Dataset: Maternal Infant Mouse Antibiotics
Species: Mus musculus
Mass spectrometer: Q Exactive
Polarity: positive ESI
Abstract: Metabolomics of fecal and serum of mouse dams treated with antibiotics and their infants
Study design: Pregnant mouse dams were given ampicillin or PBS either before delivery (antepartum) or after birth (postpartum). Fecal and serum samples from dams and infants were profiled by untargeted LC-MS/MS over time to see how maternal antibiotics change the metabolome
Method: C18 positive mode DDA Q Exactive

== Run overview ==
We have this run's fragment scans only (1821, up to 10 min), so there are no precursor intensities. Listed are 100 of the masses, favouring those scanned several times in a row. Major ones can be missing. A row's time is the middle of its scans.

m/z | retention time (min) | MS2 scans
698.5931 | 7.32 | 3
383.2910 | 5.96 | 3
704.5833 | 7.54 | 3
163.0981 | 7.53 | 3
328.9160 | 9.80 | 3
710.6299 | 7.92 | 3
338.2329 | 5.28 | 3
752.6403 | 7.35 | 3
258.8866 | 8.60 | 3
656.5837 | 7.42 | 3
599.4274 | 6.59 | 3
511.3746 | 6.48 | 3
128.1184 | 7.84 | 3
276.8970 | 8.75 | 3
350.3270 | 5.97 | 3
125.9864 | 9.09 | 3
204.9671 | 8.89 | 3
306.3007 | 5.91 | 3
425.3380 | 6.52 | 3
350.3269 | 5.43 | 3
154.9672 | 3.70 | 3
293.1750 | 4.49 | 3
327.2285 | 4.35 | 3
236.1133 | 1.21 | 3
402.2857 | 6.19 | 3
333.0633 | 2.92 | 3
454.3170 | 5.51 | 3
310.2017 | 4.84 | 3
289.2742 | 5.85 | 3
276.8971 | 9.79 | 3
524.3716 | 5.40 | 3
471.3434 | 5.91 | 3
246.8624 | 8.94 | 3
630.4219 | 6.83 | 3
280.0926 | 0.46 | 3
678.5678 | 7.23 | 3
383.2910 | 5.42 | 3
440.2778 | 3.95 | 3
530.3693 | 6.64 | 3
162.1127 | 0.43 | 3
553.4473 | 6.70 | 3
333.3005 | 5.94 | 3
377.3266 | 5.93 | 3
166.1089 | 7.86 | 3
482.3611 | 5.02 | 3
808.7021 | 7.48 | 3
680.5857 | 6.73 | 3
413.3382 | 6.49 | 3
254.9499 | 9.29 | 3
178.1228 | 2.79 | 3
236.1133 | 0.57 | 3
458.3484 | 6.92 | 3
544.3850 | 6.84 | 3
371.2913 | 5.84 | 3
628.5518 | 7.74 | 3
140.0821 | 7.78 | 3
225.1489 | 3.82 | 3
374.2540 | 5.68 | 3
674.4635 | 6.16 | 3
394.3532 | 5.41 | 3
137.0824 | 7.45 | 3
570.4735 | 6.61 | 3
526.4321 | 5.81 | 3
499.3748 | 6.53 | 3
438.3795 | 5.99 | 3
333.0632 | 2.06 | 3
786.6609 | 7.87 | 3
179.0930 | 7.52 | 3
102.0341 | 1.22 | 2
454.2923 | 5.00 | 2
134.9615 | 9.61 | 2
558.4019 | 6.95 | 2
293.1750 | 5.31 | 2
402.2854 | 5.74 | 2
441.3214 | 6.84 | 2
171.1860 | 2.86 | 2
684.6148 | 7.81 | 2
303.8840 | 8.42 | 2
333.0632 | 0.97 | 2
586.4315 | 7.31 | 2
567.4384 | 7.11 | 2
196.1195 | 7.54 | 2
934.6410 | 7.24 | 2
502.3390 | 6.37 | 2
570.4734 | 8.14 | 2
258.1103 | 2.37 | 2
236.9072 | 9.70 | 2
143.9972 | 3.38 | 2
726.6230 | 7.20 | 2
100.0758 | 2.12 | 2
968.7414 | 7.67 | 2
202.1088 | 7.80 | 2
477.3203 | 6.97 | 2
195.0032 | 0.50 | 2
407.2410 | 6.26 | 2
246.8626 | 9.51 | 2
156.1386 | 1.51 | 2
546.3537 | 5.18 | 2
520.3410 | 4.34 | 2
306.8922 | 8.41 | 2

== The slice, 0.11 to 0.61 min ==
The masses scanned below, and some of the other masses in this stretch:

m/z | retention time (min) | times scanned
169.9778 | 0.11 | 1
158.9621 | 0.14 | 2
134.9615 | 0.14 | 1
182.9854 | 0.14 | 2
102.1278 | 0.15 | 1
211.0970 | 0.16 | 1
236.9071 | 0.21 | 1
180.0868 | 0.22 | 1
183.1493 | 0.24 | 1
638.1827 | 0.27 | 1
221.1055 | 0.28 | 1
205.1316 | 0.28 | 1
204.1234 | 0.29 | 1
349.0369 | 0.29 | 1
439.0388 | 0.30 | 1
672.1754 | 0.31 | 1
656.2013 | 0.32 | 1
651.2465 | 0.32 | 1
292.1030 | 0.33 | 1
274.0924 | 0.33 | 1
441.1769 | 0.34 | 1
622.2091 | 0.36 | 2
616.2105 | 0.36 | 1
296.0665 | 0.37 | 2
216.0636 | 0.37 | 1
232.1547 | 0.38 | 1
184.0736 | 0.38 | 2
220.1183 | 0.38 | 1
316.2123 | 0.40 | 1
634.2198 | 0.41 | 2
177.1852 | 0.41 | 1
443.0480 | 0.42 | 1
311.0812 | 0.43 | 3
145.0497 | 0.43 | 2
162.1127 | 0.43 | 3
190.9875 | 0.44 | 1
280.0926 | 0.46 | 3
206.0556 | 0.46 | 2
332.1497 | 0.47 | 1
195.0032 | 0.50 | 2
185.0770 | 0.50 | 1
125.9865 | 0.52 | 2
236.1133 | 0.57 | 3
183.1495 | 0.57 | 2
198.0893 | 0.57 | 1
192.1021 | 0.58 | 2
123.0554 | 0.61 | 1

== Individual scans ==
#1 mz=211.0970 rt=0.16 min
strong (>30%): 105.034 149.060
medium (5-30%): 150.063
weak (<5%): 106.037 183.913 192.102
C11H15O4+; most likely C11H14O4 as [M+H]+. No structure assigned. Estimated probability 0.99.
Peaks:
  149.060 C9H9O2+ (C2H6O2 lost)
  105.034 C7H5O+
Chance of each structure for C11H14O4 [M+H]+:
  0.57 2-(2-Hydroxyethoxy)ethyl benzoate, O=C(OCCOCCO)c1ccccc1
  0.43 other

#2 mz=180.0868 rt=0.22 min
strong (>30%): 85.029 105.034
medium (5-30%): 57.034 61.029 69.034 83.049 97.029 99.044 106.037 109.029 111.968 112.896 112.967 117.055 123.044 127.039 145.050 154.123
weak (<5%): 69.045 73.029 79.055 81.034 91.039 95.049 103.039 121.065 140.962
Ion formula C6H14NO5+; adduct and structure open. Estimated probability 0.99.
Peaks:
  145.050 C6H9O4+ (H2O + NH3 lost)
  127.039 C6H7O3+ (2 H2O + NH3 lost)
  117.055 C5H9O3+ (CH5NO2 lost)
  109.029 C6H5O2+
  99.044 C5H7O2+
  97.029 C5H5O2+
  91.039 C3H7O3+ (C3H7NO2 lost)
  85.029 C4H5O2+
  83.049 C5H7O+
  69.034 C4H5O+
  61.029 C2H5O2+
  57.034 C3H5O+

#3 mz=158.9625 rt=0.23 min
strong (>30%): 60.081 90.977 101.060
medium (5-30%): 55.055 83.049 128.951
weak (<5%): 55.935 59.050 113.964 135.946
Likely salt cluster ion. This scan alone may not settle the call. Estimated probability 0.78.

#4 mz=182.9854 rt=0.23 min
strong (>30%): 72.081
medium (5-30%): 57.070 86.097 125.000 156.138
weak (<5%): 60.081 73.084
Likely inorganic or metal-containing ion. This scan alone may not settle the call. Estimated probability 0.78.

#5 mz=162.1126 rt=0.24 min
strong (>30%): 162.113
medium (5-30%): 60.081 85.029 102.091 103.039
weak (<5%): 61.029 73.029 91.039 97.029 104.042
Ion formula C7H16NO3+; adduct and structure open. Estimated probability 1.00.
Peaks:
  162.113 C7H16NO3+ (precursor)
  103.039 C4H7O3+ (C3H9N lost)
  102.091 C5H12NO+ (C2H4O2 lost)
  91.039 C3H7O3+ (C4H9N lost)
  85.029 C4H5O2+
  73.029 C3H5O2+ (C4H11NO lost)
  61.029 C2H5O2+
  60.081 C3H10N+

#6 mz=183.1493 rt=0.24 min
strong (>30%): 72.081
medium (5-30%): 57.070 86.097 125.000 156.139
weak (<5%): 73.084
C10H19N2O+; most likely C10H18N2O as [M+H]+. No structure assigned. Estimated probability 0.96.
Peaks:
  156.139 C9H18NO+ (HCN lost)
  86.097 C5H12N+ (C5H7NO lost)
  72.081 C4H10N+
  57.070 C4H9+

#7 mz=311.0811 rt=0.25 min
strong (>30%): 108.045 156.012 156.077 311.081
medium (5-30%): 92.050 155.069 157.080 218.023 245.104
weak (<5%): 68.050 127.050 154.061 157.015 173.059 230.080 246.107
[M+H]+, C12H14N4O4S, COc1cc(NS(=O)(=O)c2ccc(N)cc2)nc(OC)n1, Sulfadimethoxine [level 2] Alternative with the same formula: Sulfadoxine (COc1ncnc(NS(=O)(=O)c2ccc(N)cc2)c1OC).
Peaks:
  311.081 C12H15N4O4S+ (precursor)
  245.104 C12H13N4O2+ (H2O2S lost)
  218.023 C6H8N3O4S+ (C6H7N lost)
  156.077 C6H10N3O2+
  156.012 C6H6NO2S+
  154.061 C6H8N3O2+
  127.050 C5H7N2O2+
  108.045 C6H6NO+
  92.050 C6H6N+

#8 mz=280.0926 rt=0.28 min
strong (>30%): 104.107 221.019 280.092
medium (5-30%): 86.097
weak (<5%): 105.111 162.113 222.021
Glycero-3-phosphocholine, C[N+](C)(C)CCOP(=O)([O-])OCC(O)CO; C8H20NO6P, [M+Na]+. No standard was run. Estimated probability 0.98.
Peaks:
  280.092 C8H20NNaO6P+ (precursor)
  221.019 C5H11NaO6P+ (*CCOP(=O)([O-])OCC(O)CO)
  162.113 C7H16NO3+
  104.107 C5H14NO+ choline
  86.097 C5H12N+
Chance of each structure for C8H20NO6P [M+Na]+:
  0.98 Glycero-3-phosphocholine, C[N+](C)(C)CCOP(=O)([O-])OCC(O)CO
  0.02 other

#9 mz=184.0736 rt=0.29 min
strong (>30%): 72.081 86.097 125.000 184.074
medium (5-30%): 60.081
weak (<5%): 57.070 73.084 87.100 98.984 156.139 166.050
Level 3: C5H14NO4P | [M+H]+ | Phosphocholine or isomer | C[N+](C)(C)CCOP(=O)([O-])O.
Peaks:
  184.074 C5H15NO4P+ (precursor)
  125.000 C2H6O4P+ (C3H9N lost)
  98.984 H4O4P+ (C5H11N lost)
  86.097 C5H12N+ (H3PO4 lost)
  72.081 C4H10N+
  60.081 C3H10N+

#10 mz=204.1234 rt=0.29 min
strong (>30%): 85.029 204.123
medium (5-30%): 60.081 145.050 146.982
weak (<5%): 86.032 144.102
C9H18NO4, seen as [M]+. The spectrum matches Acetylcarnitine, CC(=O)OC(CC(=O)O)C[N+](C)(C)C (MSI level 2). Shorthand CAR 2:0.
Peaks:
  204.123 C9H18NO4+ (precursor)
  145.050 C6H9O4+ (*CC(CC(=O)O)OC(C)=O)
  144.102 C7H14NO2+ (C2H4O2 lost)
  85.029 C4H5O2+ acylcarnitine marker
  60.081 C3H10N+ protonated trimethylamine

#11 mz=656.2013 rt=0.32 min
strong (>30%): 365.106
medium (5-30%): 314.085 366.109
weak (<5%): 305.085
[M+Na]+ of C23H39NO19: Glycan 3'-Sialyllactose, CC(=O)NC1C(O)CC(OC2C(O)C(CO)OC(OC3C(CO)OC(O)C(O)C3O)C2O)(C(=O)O)OC1C(O)C(O)CO, or an isomer much like it. Estimated probability 1.00.
Peaks:
  365.106 C12H22NaO11+
  314.085 C11H17NNaO8+
Chance of each structure for C23H39NO19 [M+Na]+:
  0.05 Glycan 3'-Sialyllactose, CC(=O)NC1C(O)CC(OC2C(O)C(CO)OC(OC3C(CO)OC(O)C(O)C3O)C2O)(C(=O)O)OC1C(O)C(O)CO
  0.05 CC(=O)NC1C(O)CC(OCC2OC(OC(C(O)CO)C(O)C(O)C=O)C(O)C(O)C2O)(C(=O)O)OC1C(O)C(O)CO
  0.04 CC(=O)NC1C(O)CC(OC2C(CO)OC(OC3C(CO)OC(O)C(O)C3O)C(O)C2O)(C(=O)O)OC1C(O)C(O)CO
  0.03 CC(=O)NC1C(O)CC(OC2C(O)C(CO)OC(OCC3OC(O)C(O)C(O)C3O)C2O)(C(=O)O)OC1C(O)C(O)CO
  0.83 other

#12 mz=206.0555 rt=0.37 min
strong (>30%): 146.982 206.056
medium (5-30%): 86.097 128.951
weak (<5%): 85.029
Elutes with scan 9, and together they fit one molecule, C5H14NO4P, as [M+H]+ there and [M+Na]+ here. Likely Phosphocholine, C[N+](C)(C)CCOP(=O)([O-])O (C5H14NO4P, [M+Na]+). Estimated probability 0.88.
Peaks:
  206.056 C5H14NNaO4P+ (precursor)
  146.982 C2H5NaO4P+ (C3H9N lost)
  86.097 C5H12N+
Chance of each structure for C5H14NO4P [M+Na]+:
  0.88 Phosphocholine, C[N+](C)(C)CCOP(=O)([O-])O
  0.12 other

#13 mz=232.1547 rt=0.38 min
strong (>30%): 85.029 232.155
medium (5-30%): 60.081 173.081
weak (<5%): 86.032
[M+H]+ of CAR 4:0, C11H21NO4; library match, given at the level the spectrum supports.
Peaks:
  232.155 C11H22NO4+ (precursor)
  173.081 C8H13O4+ (C3H9N lost)
  85.029 C4H5O2+
  60.081 C3H10N+

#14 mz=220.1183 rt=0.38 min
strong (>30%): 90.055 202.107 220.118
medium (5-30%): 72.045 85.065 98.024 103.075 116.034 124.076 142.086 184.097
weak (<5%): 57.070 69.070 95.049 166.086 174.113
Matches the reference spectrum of pantothenic acid. Formula C9H17NO5, ion [M+H]+, structure N(CCC(=O)O)C(=O)C(O)C(C)(C)CO.
Peaks:
  220.118 C9H18NO5+ (precursor)
  202.107 C9H16NO4+ (H2O lost)
  184.097 C9H14NO3+ (2 H2O lost)
  174.113 C8H16NO3+ (CH2O2 lost)
  166.086 C9H12NO2+ (3 H2O lost)
  142.086 C7H12NO2+ (C2H6O3 lost)
  124.076 C7H10NO+
  116.034 C4H6NO3+ (*C(=O)NCCC(=O)O)
  103.075 C5H11O2+ (*C(O)C(C)(C)CO)
  98.024 C4H4NO2+
  95.049 C6H7O+
  90.055 C3H8NO2+
  85.065 C5H9O+
  72.045 C3H6NO+
  69.070 C5H9+
  57.070 C4H9+

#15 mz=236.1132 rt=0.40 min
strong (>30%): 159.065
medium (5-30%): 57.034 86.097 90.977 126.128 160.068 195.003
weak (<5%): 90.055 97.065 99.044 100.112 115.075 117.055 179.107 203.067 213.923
Tentatively triacetin, CC(=O)OCC(COC(C)=O)OC(C)=O (C9H14O6, [M+NH4]+). Estimated probability 0.63.
Peaks:
  159.065 C7H11O4+ (C2H7NO2 lost)
  57.034 C3H5O+
Chance of each structure for C9H14O6 [M+NH4]+:
  0.63 triacetin, CC(=O)OCC(COC(C)=O)OC(C)=O
  0.37 other

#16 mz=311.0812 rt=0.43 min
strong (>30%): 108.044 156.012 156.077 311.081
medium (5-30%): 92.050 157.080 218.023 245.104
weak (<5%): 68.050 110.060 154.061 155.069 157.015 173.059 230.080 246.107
Neutral formula C12H14N4O4S ([M+H]+); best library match Sulfadimethoxine, SMILES COc1cc(NS(=O)(=O)c2ccc(N)cc2)nc(OC)n1. The spectrum does not separate it from Sulfadoxine (COc1ncnc(NS(=O)(=O)c2ccc(N)cc2)c1OC).
Peaks:
  311.081 C12H15N4O4S+ (precursor)
  245.104 C12H13N4O2+ (H2O2S lost)
  218.023 C6H8N3O4S+ (C6H7N lost)
  156.077 C6H10N3O2+
  156.012 C6H6NO2S+
  154.061 C6H8N3O2+
  110.060 C6H8NO+
  108.044 C6H6NO+
  92.050 C6H6N+

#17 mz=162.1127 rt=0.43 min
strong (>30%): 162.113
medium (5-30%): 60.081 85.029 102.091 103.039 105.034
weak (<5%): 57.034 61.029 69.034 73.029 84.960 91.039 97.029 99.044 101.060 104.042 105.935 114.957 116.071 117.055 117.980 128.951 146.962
Ion formula C7H16NO3+; adduct and structure open. Estimated probability 1.00.
Peaks:
  162.113 C7H16NO3+ (precursor)
  117.055 C5H9O3+ (C2H7N lost)
  116.071 C5H10NO2+ (C2H6O lost)
  103.039 C4H7O3+ (C3H9N lost)
  102.091 C5H12NO+ (C2H4O2 lost)
  99.044 C5H7O2+
  91.039 C3H7O3+ (C4H9N lost)
  85.029 C4H5O2+
  73.029 C3H5O2+ (C4H11NO lost)
  69.034 C4H5O+
  61.029 C2H5O2+
  60.081 C3H10N+

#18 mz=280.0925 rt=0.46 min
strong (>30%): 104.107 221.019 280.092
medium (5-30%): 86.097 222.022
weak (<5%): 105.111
Glycero-3-phosphocholine, C[N+](C)(C)CCOP(=O)([O-])OCC(O)CO; C8H20NO6P, [M+Na]+. No standard was run. Estimated probability 0.98.
Peaks:
  280.092 C8H20NNaO6P+ (precursor)
  221.019 C5H11NaO6P+ (*CCOP(=O)([O-])OCC(O)CO)
  104.107 C5H14NO+ choline
  86.097 C5H12N+
Chance of each structure for C8H20NO6P [M+Na]+:
  0.98 Glycero-3-phosphocholine, C[N+](C)(C)CCOP(=O)([O-])OCC(O)CO
  0.02 other

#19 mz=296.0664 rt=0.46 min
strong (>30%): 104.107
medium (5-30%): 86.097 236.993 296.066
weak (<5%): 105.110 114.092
Glycero-3-phosphocholine, C[N+](C)(C)CCOP(=O)([O-])OCC(O)CO; C8H20NO6P, [M+K]+. No standard was run. Estimated probability 0.95. Likely class: Glycerophospholipids.
Peaks:
  296.066 C8H20KNO6P+ (precursor)
  236.993 C5H11KO6P+ (*CCOP(=O)([O-])OCC(O)CO)
  114.092 C6H12NO+
  104.107 C5H14NO+ choline
  86.097 C5H12N+
Chance of each structure for C8H20NO6P [M+K]+:
  0.95 Glycero-3-phosphocholine, C[N+](C)(C)CCOP(=O)([O-])OCC(O)CO
  0.05 other

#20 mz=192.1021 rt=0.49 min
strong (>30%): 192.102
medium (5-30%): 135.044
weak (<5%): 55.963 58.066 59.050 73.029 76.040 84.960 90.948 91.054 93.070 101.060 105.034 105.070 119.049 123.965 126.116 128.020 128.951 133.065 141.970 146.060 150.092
Ion formula C11H14NO2+; adduct and structure open. Estimated probability 0.95.
Peaks:
  192.102 C11H14NO2+ (precursor)
  150.092 C9H12NO+ (C2H2O lost)
  146.060 C9H8NO+ (C2H6O lost)
  135.044 C8H7O2+ (C3H7N lost)
  133.065 C9H9O+ (C2H5NO lost)
  119.049 C8H7O+ (C3H7NO lost)
  105.070 C8H9+ (C3H5NO2 lost)
  105.034 C7H5O+ (C4H9NO lost)
  101.060 C5H9O2+ (C6H5N lost)
  93.070 C7H9+ (C4H5NO2 lost)
  91.054 C7H7+
  76.040 C2H6NO2+
  73.029 C3H5O2+
  59.050 C3H7O+
  58.066 C3H8N+

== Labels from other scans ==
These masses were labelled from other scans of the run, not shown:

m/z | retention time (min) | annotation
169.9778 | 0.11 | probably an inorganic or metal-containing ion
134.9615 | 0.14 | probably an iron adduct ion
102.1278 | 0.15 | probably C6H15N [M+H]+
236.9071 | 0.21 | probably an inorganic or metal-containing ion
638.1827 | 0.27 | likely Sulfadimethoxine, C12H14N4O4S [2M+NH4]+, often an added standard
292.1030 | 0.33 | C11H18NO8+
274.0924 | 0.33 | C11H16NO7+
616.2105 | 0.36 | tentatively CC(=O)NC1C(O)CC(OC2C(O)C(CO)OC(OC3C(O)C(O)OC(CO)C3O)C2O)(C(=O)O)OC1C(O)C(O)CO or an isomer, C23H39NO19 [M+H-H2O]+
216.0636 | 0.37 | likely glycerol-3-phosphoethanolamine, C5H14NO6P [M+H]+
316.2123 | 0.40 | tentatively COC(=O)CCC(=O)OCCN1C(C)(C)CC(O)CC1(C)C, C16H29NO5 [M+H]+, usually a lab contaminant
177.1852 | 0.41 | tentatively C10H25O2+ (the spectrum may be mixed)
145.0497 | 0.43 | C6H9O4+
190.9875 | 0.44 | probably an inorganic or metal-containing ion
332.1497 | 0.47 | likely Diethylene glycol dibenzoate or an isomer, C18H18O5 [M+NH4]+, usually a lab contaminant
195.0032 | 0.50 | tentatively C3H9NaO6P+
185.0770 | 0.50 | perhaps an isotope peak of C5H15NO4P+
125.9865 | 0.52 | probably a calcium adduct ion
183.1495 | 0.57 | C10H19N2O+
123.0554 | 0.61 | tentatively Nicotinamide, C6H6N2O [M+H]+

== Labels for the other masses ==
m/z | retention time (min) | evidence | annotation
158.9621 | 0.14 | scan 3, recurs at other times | probably a salt cluster ion (perhaps background, or a peak's tail)
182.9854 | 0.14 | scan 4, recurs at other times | probably an inorganic or metal-containing ion (perhaps background, or a peak's tail)
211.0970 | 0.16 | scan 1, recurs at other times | probably C11H14O4 [M+H]+ (perhaps background, or a peak's tail)
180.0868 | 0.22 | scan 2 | C6H14NO5+
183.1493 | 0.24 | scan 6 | probably C10H18N2O [M+H]+
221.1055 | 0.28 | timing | probably [M+K]+ of the molecule that gives 183.1493 (C10H18N2O)
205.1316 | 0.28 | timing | probably [M+Na]+ of the molecule that gives 183.1493 (C10H18N2O)
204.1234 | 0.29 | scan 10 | putatively Acetylcarnitine, C9H18NO4 [M]+
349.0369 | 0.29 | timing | probably [M+K]+ of the molecule that gives 638.1827 (likely Sulfadimethoxine), often an added standard
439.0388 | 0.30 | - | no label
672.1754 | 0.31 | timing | probably [M+K]+ of the molecule that gives 656.2013 (Glycan 3'-Sialyllactose or an isomer)
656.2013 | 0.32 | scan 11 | Glycan 3'-Sialyllactose or an isomer, C23H39NO19 [M+Na]+
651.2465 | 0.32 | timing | probably [M+NH4]+ of the molecule that gives 656.2013 (Glycan 3'-Sialyllactose or an isomer)
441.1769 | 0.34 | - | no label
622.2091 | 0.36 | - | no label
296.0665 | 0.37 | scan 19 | Glycero-3-phosphocholine, C8H20NO6P [M+K]+
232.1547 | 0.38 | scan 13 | putatively CAR 4:0, C11H21NO4 [M+H]+
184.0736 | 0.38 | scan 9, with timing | probably [M+H]+ of the molecule that gives 206.0556 (likely Phosphocholine)
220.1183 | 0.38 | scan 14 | putatively pantothenic acid, C9H17NO5 [M+H]+
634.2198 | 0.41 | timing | probably [M+H]+ of the molecule that gives 616.2105 (C23H39NO19)
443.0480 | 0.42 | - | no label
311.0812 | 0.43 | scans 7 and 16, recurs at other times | putatively Sulfadimethoxine or an isomer, C12H14N4O4S [M+H]+, often an added standard (perhaps background, or a peak's tail)
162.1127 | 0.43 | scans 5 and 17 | C7H16NO3+
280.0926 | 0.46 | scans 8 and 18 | Glycero-3-phosphocholine, C8H20NO6P [M+Na]+
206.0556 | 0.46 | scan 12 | likely Phosphocholine, C5H14NO4P [M+Na]+
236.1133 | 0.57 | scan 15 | tentatively triacetin, C9H14O6 [M+NH4]+
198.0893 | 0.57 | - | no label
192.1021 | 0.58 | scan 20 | C11H14NO2+

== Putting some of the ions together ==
- At 0.24 min, 3 masses probably come from one molecule, C10H18N2O: 183.1493 [M+H]+, 205.1316 [M+Na]+ and 221.1055 [M+K]+.
- At 0.27 min, 2 masses probably come from one molecule, likely Sulfadimethoxine (C12H14N4O4S), often an added standard: 638.1827 [2M+NH4]+ and 349.0369 [M+K]+.
- At 0.32 min, 3 masses probably come from one molecule, Glycan 3'-Sialyllactose or an isomer (C23H39NO19): 656.2013 [M+Na]+, 651.2465 [M+NH4]+ and 672.1754 [M+K]+.
- At 0.36 min, 2 masses probably come from one molecule, tentatively CC(=O)NC1C(O)CC(OC2C(O)C(CO)OC(OC3C(O)C(O)OC(CO)C3O)C2O)(C(=O)O)OC1C(O)C(O)CO or an isomer (C23H39NO19): 616.2105 [M+H-H2O]+ and 634.2198 [M+H]+.
- At 0.46 min, 2 masses probably come from one molecule, likely Phosphocholine (C5H14NO4P): 206.0556 [M+Na]+ and 184.0736 [M+H]+.